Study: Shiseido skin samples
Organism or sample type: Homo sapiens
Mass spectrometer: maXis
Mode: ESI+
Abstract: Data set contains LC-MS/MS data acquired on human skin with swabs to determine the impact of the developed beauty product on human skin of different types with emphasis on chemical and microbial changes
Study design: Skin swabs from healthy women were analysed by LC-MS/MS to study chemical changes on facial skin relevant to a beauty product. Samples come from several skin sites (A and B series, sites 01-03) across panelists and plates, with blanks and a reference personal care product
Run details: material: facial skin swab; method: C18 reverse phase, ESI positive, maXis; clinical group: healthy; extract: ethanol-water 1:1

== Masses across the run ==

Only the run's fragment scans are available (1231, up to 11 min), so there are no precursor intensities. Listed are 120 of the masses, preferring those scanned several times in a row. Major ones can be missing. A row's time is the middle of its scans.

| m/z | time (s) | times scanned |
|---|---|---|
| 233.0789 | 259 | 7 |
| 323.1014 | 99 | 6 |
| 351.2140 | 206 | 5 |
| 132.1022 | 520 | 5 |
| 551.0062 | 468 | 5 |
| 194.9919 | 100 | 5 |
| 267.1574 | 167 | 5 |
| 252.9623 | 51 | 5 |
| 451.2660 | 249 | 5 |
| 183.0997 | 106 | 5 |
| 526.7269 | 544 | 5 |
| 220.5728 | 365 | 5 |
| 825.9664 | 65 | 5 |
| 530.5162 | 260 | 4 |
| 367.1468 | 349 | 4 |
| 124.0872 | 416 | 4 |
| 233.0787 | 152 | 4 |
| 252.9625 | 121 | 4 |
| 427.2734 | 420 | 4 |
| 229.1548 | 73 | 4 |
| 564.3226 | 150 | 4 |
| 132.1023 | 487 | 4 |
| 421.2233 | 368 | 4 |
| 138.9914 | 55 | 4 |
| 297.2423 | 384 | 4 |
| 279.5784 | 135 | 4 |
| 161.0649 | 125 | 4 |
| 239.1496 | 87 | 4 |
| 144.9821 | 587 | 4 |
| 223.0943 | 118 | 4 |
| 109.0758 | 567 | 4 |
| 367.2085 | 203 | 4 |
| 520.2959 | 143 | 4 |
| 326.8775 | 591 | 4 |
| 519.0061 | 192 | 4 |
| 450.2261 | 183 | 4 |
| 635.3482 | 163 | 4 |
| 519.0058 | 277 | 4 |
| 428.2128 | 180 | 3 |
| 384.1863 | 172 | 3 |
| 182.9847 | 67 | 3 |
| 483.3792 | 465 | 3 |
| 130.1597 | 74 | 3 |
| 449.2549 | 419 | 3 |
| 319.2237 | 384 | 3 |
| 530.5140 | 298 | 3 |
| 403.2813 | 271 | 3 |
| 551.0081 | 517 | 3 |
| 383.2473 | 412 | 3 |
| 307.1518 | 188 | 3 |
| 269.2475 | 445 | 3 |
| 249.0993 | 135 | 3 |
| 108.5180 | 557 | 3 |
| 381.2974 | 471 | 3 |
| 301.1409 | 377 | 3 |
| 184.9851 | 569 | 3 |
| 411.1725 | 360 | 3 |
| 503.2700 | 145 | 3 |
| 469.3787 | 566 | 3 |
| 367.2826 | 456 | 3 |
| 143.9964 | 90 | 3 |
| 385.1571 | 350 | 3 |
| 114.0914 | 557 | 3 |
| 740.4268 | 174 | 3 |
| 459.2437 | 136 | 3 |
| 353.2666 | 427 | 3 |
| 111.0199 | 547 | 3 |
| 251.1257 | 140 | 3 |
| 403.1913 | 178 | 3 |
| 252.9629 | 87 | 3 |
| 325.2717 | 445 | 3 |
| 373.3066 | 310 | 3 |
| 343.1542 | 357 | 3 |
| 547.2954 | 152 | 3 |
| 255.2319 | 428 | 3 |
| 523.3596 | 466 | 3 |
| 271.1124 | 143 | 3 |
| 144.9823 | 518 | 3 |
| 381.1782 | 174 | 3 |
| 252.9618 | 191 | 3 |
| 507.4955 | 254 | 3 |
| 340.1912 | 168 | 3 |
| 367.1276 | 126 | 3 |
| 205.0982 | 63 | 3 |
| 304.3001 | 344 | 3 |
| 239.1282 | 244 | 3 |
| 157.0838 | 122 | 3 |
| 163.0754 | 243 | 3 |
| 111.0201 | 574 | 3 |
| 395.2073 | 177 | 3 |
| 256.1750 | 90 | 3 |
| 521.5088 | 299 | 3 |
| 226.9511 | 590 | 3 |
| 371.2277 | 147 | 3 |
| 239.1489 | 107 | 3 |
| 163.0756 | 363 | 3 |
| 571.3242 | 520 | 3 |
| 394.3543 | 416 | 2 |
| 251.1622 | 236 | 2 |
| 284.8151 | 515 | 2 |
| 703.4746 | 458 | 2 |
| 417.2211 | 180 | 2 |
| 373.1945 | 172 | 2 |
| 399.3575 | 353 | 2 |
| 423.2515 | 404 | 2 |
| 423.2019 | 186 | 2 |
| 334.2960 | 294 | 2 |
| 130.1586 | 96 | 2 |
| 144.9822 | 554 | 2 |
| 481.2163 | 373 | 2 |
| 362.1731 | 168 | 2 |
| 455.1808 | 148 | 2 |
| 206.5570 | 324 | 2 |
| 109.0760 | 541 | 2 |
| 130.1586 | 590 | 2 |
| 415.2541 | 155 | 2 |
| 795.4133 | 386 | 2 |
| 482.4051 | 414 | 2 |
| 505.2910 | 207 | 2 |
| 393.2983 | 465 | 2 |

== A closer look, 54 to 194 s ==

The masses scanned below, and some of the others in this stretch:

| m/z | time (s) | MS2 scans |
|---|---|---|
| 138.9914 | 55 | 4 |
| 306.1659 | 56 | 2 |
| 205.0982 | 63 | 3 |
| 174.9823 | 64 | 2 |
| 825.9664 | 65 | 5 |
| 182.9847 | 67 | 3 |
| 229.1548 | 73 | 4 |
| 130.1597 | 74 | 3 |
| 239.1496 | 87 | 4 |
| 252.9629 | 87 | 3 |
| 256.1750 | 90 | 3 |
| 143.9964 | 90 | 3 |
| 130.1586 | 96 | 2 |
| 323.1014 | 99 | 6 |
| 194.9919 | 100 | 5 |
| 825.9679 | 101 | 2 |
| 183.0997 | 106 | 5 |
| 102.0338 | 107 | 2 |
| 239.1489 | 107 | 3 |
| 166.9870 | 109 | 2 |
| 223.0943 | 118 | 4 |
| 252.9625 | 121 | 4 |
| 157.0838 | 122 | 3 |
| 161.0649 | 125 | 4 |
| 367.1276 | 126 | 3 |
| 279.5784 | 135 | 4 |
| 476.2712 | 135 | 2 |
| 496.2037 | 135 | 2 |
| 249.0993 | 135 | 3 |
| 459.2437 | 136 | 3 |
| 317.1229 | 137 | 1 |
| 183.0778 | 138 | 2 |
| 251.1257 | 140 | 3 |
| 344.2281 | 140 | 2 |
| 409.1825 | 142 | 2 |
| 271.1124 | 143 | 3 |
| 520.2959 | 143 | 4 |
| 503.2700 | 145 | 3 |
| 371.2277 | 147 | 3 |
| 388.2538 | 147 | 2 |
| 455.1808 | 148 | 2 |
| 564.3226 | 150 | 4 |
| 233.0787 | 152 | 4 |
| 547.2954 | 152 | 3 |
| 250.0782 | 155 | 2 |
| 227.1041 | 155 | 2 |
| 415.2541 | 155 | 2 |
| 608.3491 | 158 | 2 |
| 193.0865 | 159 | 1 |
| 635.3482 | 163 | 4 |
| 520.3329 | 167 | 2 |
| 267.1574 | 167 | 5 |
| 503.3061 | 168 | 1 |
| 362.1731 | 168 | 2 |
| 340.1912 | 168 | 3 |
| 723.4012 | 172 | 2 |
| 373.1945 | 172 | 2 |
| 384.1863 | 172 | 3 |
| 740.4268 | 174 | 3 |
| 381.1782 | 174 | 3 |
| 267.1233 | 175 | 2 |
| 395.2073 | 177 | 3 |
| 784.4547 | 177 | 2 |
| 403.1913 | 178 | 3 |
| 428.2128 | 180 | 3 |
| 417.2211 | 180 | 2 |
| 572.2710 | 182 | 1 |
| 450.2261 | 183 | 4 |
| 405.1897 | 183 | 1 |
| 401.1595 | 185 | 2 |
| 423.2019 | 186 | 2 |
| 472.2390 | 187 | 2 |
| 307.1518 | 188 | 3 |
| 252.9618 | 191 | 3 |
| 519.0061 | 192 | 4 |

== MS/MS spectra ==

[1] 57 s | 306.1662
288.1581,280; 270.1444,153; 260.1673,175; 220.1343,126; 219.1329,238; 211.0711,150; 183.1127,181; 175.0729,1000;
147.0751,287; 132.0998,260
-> Likely formula C12H23N3O6 ([M+H]+, ion C12H24N3O6+). (p = 0.95). Class: Polypeptides.
Ranked candidates for C12H23N3O6 [M+H]+:
Ser-Ser-Leu, CC(C)CC(NC(=O)C(CO)NC(=O)C(N)CO)C(=O)O, p=15%
Ser-Ser-Ile, CCC(C)C(NC(=O)C(CO)NC(=O)C(N)CO)C(=O)O, p=12%
other, p=73%
Peak assignments:
147.0751 = C5H11N2O3+
175.0729 = C6H11N2O4+
183.1127 = C9H15N2O2+
211.0711 = C9H11N2O4+
219.1329 = C9H19N2O4+
270.1444 = C12H20N3O4+
288.1581 = C12H22N3O5+

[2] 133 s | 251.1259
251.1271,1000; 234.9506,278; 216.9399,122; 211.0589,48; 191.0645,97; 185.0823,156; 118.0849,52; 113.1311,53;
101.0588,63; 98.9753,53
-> Tentative composition C12H20NaO4+. A better scan would help confirm this.

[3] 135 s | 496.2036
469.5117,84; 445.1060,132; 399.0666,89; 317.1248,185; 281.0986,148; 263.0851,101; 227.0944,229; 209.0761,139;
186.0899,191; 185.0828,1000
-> Composition C20H34NO13+; not identified further. (p = 0.97).
Peak assignments:
185.0828 = C9H13O4+
186.0899 = C12H12NO+
317.1248 = C14H21O8+

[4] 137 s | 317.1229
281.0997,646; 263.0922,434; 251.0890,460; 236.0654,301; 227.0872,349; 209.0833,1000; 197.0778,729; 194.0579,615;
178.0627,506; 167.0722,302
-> Composition C14H21O8+; not identified further. May be an in-source fragment. (p = 1.00).
Peak assignments:
167.0722 = C9H11O3+
209.0833 = C11H13O4+
251.0890 = C13H15O5+
263.0922 = C14H15O5+
281.0997 = C14H17O6+

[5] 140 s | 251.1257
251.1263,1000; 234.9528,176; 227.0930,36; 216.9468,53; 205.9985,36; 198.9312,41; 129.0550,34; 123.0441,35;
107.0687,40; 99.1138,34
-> Tentative composition C12H20NaO4+. A better scan would help confirm this.

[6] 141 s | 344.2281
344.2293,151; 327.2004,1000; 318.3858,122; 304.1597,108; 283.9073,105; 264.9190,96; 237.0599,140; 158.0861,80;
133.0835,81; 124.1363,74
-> [M+NH4]+ of C14H30O8: heptaethylene glycol, OCCOCCOCCOCCOCCOCCOCCO. A better scan would help confirm this. (p = 0.91).
Ranked candidates for C14H30O8 [M+NH4]+:
heptaethylene glycol, OCCOCCOCCOCCOCCOCCOCCO, p=91%
other, p=9%
Peak assignments:
327.2004 = C14H31O8+
344.2293 = C14H34NO8+ (precursor)

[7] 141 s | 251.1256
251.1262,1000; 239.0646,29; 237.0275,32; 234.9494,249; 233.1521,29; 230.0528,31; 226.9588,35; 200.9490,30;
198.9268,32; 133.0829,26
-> Tentative composition C12H20NaO4+. A better scan would help confirm this.

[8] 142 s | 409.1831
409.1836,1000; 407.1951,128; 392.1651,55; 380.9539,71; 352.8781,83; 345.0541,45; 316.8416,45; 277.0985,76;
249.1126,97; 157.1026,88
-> Tentative composition C16H34KO9+. This ion alone may not settle the call.

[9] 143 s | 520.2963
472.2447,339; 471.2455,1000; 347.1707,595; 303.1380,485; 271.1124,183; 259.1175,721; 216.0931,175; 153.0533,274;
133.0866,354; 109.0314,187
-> No confident match or formula.

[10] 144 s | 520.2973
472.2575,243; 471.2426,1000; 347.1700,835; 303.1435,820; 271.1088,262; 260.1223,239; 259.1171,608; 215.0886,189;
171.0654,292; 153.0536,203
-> Not annotated.

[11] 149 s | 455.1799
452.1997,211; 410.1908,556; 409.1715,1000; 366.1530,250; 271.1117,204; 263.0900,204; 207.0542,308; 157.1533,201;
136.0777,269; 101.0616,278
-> Neutral losses: CH2O2 to 409.1715. Low-mass fragments fit 101.0616 C5H9O2+.

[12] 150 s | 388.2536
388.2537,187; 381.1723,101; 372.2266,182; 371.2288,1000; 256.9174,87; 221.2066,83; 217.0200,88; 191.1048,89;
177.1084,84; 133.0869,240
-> Tentative composition C16H38NO9+. This ion alone may not settle the call. (p = 0.73).
Peak assignments:
133.0869 = C6H13O3+
191.1048 = C12H15O2+
371.2288 = C16H35O9+
372.2266 = C15H34NO9+
388.2537 = C16H38NO9+ (precursor)

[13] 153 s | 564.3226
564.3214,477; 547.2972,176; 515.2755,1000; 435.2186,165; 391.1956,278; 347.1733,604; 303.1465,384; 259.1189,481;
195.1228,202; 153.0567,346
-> Neutral losses: NH3 to 547.2972. Tentative formulas, best first: C29H46N3O8+ 0.11.

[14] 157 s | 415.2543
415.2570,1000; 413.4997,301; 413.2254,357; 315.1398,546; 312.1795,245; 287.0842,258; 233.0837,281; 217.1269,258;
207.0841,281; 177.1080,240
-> Composition C18H39O10+; not identified further. A better scan would help confirm this. Much of the strong signal is not assigned to this ion.

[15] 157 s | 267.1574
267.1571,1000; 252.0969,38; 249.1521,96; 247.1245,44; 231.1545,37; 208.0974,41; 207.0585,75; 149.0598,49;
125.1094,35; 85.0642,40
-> Composition C13H24NaO4+; not identified further. A better scan would help confirm this.

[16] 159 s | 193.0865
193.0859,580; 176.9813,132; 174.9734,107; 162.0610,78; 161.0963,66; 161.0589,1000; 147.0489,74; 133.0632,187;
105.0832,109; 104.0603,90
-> Likely formula C11H12O3 ([M+H]+, ion C11H13O3+). (p = 0.92).
Ranked candidates:
Sinapyl alcohol, COc1cc(C=CCO)cc(OC)c1O as [M+H-H2O]+, p=12%
methyl 3-(2-hydroxy-6-methylphenyl)prop-2-enoate, COC(=O)C=Cc1c(C)cccc1O as [M+H]+, p=6%
methyl 4-methoxycinnamate, COC(=O)C=Cc1ccc(OC)cc1 as [M+H]+, p=6%
other, p=76%
Peak assignments:
133.0632 = C9H9O+
161.0589 = C10H9O2+
193.0859 = C11H13O3+ (precursor)

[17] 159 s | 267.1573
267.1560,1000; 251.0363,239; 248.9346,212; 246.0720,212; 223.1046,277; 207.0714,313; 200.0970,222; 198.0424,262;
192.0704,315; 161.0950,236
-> Composition C13H24NaO4+; not identified further. A better scan would help confirm this. Much of the strong signal is not assigned to this ion.

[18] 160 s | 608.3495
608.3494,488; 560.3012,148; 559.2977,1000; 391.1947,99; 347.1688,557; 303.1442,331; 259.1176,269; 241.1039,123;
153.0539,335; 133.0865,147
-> Tentative formulas, best first: C31H50N3O9+ 0.10.

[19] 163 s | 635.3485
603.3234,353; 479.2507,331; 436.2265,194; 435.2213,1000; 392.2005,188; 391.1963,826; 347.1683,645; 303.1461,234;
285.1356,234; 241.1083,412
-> Neutral losses: CH4O to 603.3234.

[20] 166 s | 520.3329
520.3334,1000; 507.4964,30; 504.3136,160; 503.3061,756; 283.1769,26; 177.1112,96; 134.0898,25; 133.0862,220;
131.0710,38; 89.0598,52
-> Likely undecaethylene glycol, OCCOCCOCCOCCOCCOCCOCCOCCOCCOCCOCCO (C22H46O12, [M+NH4]+). (p = 0.84). Class: Organooxygen compounds.
Ranked candidates for C22H46O12 [M+NH4]+:
undecaethylene glycol, OCCOCCOCCOCCOCCOCCOCCOCCOCCOCCOCCO, p=84%
other, p=16%
Peak assignments:
89.0598 = C4H9O2+
131.0710 = C6H11O3+
133.0862 = C6H13O3+
177.1112 = C8H17O4+
503.3061 = C22H47O12+
520.3334 = C22H50NO12+ (precursor)

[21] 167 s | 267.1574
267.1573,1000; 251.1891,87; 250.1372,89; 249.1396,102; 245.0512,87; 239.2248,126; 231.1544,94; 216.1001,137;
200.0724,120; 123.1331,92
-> Tentative composition C13H24NaO4+. A better scan would help confirm this.

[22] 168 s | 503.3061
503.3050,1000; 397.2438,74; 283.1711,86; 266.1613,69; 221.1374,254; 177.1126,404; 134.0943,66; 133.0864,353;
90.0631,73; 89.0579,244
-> Appears at about the same time as scan 20, and the two masses fit one molecule, C22H46O12, as [M+NH4]+ there and [M+H]+ here. That would make the ion C22H47O12+.
Peak assignments:
89.0579 = C4H9O2+
133.0864 = C6H13O3+
177.1126 = C8H17O4+
221.1374 = C10H21O5+
397.2438 = C18H37O9+
503.3050 = C22H47O12+ (precursor)

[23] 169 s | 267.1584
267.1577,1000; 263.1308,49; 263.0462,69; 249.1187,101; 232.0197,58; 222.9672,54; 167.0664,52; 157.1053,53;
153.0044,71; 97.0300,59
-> Tentative composition C13H24NaO4+. A better scan would help confirm this.

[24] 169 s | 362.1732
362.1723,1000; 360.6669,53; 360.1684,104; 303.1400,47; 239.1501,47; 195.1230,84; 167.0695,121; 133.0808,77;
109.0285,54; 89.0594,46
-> Low-mass fragments fit 89.0594 C4H9O2+.

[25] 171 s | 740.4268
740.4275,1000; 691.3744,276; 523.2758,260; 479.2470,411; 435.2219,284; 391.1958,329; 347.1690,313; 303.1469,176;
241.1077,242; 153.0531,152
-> Tentative formulas, best first: C38H62NO13+ 0.09.

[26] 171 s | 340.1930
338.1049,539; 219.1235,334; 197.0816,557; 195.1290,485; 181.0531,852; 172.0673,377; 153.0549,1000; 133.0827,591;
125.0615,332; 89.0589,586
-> Low-mass fragments fit 125.0615 C7H9O2+, 89.0589 C4H9O2+.

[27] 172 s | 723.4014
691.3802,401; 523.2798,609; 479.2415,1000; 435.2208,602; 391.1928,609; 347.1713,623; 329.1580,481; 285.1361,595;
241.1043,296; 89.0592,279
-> Neutral losses: CH4O to 691.3802. Low-mass fragments fit 89.0592 C4H9O2+.

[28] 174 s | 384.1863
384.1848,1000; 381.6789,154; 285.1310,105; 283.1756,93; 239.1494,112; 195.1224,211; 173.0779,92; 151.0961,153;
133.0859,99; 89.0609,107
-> Low-mass fragments fit 89.0609 C4H9O2+.

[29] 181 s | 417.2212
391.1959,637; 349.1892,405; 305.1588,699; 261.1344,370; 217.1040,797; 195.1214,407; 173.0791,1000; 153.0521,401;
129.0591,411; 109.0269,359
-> No confident match or formula.

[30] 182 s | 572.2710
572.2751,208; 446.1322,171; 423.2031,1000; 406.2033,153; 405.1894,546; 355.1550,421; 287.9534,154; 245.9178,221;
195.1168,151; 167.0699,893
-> Likely formula C27H38O12 ([M+NH4]+, ion C27H42NO12+). (p = 0.74).
Ranked candidates for C27H38O12 [M+NH4]+:
Ssioriside, COc1cc(CC(CO)C(COC2OCC(O)C(O)C2O)Cc2cc(OC)c(O)c(OC)c2)cc(OC)c1O, p=38%
other, p=62%
Peak assignments:
167.0699 = C9H11O3+
195.1168 = C15H15+
405.1894 = C22H29O7+
423.2031 = C22H31O8+
446.1322 = C18H24NO12+
572.2751 = C27H42NO12+ (precursor)

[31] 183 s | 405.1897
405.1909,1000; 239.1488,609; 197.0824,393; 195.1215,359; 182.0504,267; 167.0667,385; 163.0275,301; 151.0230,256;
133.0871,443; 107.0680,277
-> Tentative composition C22H29O7+. This ion alone may not settle the call.

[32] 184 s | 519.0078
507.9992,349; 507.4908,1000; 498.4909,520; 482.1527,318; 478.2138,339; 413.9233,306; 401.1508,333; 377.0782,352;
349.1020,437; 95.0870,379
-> Low-mass fragments fit 95.0870 C7H11+.

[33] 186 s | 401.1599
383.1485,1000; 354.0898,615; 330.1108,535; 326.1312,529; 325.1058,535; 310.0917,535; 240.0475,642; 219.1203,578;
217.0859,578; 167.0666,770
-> Tentative composition C22H25O7+. A better scan would help confirm this. Much of the strong signal is not assigned to this ion.

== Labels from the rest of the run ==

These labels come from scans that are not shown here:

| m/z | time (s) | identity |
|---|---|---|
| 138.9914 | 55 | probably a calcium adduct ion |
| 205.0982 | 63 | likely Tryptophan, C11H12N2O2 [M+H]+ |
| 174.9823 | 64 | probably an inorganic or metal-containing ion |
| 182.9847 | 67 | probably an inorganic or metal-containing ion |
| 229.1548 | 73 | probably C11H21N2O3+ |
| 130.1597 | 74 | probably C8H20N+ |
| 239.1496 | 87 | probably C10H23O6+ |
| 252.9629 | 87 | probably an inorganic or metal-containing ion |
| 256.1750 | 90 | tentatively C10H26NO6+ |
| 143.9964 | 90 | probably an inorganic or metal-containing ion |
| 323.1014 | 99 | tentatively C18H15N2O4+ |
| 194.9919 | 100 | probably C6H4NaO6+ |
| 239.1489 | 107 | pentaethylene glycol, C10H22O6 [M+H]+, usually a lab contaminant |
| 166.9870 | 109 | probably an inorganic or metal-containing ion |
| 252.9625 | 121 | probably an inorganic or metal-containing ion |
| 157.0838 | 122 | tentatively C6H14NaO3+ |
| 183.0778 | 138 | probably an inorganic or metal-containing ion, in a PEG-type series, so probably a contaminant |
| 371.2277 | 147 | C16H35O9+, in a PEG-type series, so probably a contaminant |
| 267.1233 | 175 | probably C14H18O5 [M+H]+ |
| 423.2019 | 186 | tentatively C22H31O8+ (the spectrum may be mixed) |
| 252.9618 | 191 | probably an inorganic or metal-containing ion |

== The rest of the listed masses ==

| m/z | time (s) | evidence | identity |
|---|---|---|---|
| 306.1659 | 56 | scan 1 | probably C12H23N3O6 [M+H]+ |
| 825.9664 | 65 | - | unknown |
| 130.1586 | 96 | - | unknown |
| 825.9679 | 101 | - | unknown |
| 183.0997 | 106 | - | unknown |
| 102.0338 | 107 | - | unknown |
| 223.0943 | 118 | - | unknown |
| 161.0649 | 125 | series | probably a PEG-type polymer or detergent, one of a series with steps of C2H4O |
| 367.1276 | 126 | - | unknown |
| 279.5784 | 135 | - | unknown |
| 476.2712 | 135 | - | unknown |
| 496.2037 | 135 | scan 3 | C20H34NO13+ |
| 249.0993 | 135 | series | probably a PEG-type polymer or detergent, one of a series with steps of C2H4O |
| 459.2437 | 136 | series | probably a PEG-type polymer or detergent, one of a series with steps of C2H4O |
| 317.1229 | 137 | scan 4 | C14H21O8+ |
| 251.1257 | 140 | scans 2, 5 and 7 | tentatively C12H20NaO4+ |
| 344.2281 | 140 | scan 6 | likely heptaethylene glycol, C14H30O8 [M+NH4]+, usually a lab contaminant |
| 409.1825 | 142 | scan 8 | tentatively C16H34KO9+ |
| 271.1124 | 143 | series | probably a PEG-type polymer or detergent, one of a series with steps of C2H4O |
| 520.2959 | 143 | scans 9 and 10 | unknown |
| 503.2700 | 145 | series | probably a PEG-type polymer or detergent, one of a series with steps of C2H4O |
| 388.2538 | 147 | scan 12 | tentatively C16H38NO9+ |
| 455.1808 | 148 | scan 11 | unknown |
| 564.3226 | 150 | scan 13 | unknown |
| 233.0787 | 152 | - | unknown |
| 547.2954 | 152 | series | probably a PEG-type polymer or detergent, one of a series with steps of C2H4O |
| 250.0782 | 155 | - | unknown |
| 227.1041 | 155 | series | probably a PEG-type polymer or detergent, one of a series with steps of C2H4O |
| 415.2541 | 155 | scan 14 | probably C18H39O10+ (the spectrum may be mixed), in a PEG-type series, so probably a contaminant |
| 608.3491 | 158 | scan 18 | unknown |
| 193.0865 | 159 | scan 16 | probably C11H12O3 [M+H]+ |
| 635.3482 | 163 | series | probably a PEG-type polymer or detergent, one of a series with steps of C2H4O |
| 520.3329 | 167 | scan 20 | likely undecaethylene glycol, C22H46O12 [M+NH4]+, usually a lab contaminant |
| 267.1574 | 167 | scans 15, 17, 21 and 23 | probably C13H24NaO4+ |
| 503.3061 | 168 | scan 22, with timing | probably [M+H]+ of the molecule that gives 520.3329 (likely undecaethylene glycol), usually a lab contaminant |
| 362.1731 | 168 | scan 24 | unknown |
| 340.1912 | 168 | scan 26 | unknown |
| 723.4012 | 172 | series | probably a PEG-type polymer or detergent, one of a series with steps of C2H4O |
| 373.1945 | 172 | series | probably a PEG-type polymer or detergent, one of a series with steps of C2H4O |
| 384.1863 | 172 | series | probably a PEG-type polymer or detergent, one of a series with steps of C2H4O |
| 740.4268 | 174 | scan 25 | unknown |
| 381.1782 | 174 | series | probably a PEG-type polymer or detergent, one of a series with steps of C2H4O |
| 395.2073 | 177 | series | probably a PEG-type polymer or detergent, one of a series with steps of C2H4O |
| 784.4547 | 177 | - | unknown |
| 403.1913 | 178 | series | probably a PEG-type polymer or detergent, one of a series with steps of C2H4O |
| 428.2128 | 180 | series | probably a PEG-type polymer or detergent, one of a series with steps of C2H4O |
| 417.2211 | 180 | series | probably a PEG-type polymer or detergent, one of a series with steps of C2H4O |
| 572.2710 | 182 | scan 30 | probably C27H38O12 [M+NH4]+ |
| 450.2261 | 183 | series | probably a PEG-type polymer or detergent, one of a series with steps of C2H4O |
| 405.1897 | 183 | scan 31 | tentatively C22H29O7+ |
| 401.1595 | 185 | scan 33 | tentatively C22H25O7+ (the spectrum may be mixed) |
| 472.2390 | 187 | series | probably a PEG-type polymer or detergent, one of a series with steps of C2H4O |
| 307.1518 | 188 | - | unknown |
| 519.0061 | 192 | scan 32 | unknown |

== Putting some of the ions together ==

- At 167 s, 2 masses probably come from one molecule, likely undecaethylene glycol (C22H46O12), usually a lab contaminant: 520.3329 [M+NH4]+ and 503.3061 [M+H]+.